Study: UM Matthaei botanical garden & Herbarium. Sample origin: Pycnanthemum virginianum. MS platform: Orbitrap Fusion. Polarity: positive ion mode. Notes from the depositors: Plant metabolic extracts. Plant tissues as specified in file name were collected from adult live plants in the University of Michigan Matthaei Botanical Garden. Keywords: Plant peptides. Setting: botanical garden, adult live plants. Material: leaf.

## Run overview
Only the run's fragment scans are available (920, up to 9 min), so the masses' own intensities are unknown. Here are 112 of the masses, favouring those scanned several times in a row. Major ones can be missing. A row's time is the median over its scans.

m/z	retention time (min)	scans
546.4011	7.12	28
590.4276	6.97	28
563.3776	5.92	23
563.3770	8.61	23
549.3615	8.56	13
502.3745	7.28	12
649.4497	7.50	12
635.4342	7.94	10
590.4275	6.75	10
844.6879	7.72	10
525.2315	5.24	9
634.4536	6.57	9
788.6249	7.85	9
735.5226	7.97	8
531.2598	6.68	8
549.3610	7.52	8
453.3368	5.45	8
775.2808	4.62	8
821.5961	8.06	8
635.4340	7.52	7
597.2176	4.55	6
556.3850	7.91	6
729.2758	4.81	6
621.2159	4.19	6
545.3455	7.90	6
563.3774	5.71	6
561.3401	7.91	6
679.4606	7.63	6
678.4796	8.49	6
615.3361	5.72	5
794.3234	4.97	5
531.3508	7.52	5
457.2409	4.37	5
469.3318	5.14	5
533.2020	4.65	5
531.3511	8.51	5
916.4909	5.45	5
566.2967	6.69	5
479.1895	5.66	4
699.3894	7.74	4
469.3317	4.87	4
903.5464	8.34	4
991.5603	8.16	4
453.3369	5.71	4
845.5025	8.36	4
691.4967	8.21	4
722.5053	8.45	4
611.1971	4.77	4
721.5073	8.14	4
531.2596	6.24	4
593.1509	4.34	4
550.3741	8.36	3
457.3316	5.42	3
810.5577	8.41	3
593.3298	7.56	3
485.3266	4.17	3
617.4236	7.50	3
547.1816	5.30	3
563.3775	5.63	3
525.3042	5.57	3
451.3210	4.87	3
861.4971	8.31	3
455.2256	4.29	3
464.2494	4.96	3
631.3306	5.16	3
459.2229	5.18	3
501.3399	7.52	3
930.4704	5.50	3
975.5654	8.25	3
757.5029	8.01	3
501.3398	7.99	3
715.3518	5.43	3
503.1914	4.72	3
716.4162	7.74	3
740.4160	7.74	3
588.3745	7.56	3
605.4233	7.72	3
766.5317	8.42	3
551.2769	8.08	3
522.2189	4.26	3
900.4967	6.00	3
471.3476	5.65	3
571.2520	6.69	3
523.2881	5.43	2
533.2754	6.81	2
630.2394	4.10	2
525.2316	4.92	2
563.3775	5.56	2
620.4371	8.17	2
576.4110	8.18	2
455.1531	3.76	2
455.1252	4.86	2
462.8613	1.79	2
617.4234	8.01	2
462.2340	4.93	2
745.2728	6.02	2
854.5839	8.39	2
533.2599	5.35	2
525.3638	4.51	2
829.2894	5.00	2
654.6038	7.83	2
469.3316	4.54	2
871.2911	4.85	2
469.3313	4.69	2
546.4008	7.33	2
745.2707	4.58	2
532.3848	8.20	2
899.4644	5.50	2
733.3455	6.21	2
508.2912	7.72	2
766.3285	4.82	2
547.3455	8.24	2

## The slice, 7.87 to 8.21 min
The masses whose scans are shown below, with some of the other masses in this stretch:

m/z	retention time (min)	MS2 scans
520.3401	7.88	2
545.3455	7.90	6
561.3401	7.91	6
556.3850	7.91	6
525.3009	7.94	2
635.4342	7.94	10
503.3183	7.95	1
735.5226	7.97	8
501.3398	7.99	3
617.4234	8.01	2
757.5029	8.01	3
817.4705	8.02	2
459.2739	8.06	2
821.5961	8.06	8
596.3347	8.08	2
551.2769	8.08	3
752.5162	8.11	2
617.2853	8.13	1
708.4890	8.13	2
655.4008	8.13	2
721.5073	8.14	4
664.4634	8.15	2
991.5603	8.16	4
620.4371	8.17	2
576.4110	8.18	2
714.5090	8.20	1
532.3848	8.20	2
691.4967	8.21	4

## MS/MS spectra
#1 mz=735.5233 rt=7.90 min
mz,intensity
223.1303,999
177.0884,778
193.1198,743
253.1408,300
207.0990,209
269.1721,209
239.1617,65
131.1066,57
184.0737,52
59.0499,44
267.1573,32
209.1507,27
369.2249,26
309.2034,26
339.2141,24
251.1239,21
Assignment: Ion C37H76NaO12+, likely [M+Na]+ of C37H76O12; structure open. Another ion of the same compound would help confirm this.

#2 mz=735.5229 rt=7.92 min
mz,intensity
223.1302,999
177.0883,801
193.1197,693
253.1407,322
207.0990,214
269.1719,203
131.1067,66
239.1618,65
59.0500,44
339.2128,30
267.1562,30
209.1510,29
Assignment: Ion C37H76NaO12+, likely [M+Na]+ of C37H76O12; structure open. Likely class: Organooxygen compounds. Another ion of the same compound would help confirm this.

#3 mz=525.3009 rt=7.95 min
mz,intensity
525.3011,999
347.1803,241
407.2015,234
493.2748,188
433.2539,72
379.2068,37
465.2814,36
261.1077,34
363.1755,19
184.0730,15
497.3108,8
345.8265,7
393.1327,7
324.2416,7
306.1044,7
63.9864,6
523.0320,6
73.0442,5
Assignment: Mass differences fit CH4O to 493.2748, C2H4O2 to 465.2814. Candidate ion formulas, none certain: C23H45N2O11+ 0.14.

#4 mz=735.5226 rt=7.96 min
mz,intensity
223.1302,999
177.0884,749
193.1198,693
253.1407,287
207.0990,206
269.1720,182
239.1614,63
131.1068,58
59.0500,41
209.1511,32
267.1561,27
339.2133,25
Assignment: Candidate ion formulas, none certain: C37H76NaO12+ 0.25.

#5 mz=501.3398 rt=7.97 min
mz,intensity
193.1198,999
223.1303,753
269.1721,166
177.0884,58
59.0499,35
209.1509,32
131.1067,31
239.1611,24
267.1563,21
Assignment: Candidate ion formulas, none certain: C25H50NaO8+ 0.20.

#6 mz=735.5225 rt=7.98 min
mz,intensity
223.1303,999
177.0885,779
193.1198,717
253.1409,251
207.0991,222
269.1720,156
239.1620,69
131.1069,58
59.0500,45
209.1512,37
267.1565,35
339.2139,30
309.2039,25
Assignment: Best ion formula, uncertain: C37H76NaO12+. Another ion of the same compound would help confirm this.

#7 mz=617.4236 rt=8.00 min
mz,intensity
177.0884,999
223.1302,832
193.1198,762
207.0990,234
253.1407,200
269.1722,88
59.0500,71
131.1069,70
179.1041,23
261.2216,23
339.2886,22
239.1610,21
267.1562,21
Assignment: Fragments with one fitting formula: 59.0500 C3H7O+.

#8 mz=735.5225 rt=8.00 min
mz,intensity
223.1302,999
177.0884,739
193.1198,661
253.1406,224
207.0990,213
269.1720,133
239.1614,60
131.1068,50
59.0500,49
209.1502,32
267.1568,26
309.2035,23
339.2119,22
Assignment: Best ion formula, uncertain: C37H76NaO12+. Another ion of the same compound would help confirm this.

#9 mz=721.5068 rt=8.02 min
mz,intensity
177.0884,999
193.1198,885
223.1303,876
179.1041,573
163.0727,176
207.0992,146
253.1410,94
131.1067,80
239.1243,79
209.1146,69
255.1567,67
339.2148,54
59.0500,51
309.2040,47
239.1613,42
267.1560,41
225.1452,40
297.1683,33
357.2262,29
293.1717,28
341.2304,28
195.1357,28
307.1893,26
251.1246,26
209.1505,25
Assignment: Best ion formula, uncertain: C36H74NaO12+. Another ion of the same compound would help confirm this.

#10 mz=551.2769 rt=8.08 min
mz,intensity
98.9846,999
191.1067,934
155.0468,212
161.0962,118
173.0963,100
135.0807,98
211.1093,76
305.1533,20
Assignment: Composition C29H44O8P+; not identified further.

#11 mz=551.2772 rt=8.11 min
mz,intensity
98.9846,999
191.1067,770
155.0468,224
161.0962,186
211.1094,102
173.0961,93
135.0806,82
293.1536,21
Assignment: Composition C29H44O8P+; not identified further.

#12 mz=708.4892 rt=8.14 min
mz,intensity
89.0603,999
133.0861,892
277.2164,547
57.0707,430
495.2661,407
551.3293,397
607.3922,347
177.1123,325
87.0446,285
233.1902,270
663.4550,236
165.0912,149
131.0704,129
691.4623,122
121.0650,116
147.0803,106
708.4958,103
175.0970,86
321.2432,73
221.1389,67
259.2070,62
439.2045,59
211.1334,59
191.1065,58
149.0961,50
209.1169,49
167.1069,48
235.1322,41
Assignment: Composition C36H70NO12+; not identified further.

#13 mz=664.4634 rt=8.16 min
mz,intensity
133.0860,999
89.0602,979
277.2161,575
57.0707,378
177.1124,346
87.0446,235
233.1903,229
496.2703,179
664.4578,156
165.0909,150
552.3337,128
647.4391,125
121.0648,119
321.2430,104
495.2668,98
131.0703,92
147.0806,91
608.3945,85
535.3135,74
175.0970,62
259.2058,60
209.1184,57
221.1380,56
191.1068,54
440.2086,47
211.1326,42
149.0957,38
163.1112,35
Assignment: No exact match. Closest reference: Nonoxynol-9, CCCCCCCCCc1ccc(OCCOCCOCCOCCOCCOCCOCCOCCOCCO)cc1 ([M+NH4]+ 634.4525), shifted by +30.0106 (+CH2O). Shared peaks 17, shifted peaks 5. Ion C34H66NO11+, neutral C34H62O11. The link is tentative.

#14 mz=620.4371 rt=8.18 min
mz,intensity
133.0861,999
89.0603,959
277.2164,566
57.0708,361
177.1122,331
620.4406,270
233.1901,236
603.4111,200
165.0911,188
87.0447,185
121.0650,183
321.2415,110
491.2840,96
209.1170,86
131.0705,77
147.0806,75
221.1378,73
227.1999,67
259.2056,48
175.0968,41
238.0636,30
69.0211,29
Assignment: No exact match. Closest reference: Nonoxynol-9, CCCCCCCCCc1ccc(OCCOCCOCCOCCOCCOCCOCCOCCOCCO)cc1 ([M+NH4]+ 634.4525), shifted by -14.0157 (-CH2). 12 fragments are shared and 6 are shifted. Likely C32H58O10, observed as [M+NH4]+. Most simply one CH2 fewer (demethylated form or lower homolog), position undetermined. Treat the relationship as a lead only.

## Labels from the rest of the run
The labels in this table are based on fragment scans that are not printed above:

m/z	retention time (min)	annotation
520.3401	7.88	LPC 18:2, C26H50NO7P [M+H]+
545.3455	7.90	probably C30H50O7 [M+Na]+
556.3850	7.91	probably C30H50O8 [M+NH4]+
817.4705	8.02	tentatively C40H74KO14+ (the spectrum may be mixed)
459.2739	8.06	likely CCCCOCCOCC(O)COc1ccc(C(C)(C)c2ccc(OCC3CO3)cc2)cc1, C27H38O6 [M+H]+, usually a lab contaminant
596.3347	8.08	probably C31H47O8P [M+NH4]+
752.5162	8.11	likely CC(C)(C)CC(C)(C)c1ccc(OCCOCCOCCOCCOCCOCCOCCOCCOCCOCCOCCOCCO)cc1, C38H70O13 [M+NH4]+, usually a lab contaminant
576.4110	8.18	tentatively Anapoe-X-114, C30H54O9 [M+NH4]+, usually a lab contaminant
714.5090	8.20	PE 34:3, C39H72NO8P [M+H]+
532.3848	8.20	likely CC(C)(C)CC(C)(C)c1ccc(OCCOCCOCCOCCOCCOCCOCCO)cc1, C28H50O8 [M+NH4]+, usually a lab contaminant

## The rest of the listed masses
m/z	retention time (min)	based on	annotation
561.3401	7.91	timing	probably [M+Na]+ of the molecule that gives 556.3850 (C30H50O8)
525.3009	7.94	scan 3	not assigned
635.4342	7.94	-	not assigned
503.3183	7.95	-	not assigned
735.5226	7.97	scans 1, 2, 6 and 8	probably C37H76O12 [M+Na]+
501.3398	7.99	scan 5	not assigned
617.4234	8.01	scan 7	not assigned
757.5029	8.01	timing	probably [M+2Na-H]+ of the molecule that gives 735.5226 (C37H76O12)
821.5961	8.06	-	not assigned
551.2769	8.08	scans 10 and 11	C29H44O8P+
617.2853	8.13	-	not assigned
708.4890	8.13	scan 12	C36H70NO12+, in a PEG-type series, so probably a contaminant
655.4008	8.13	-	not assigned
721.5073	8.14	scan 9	tentatively C36H74NaO12+
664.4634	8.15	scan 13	probably C34H62O11 [M+NH4]+, in a PEG-type series, so probably a contaminant
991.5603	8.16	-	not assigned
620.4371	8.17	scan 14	probably C32H58O10 [M+NH4]+, in a PEG-type series, so probably a contaminant
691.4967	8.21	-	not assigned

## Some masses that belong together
- At 7.91 min, 2 masses probably come from one molecule, C30H50O8: 556.3850 [M+NH4]+ and 561.3401 [M+Na]+.
- At 7.97 min, 2 masses probably come from one molecule, C37H76O12: 735.5226 [M+Na]+ and 757.5029 [M+2Na-H]+.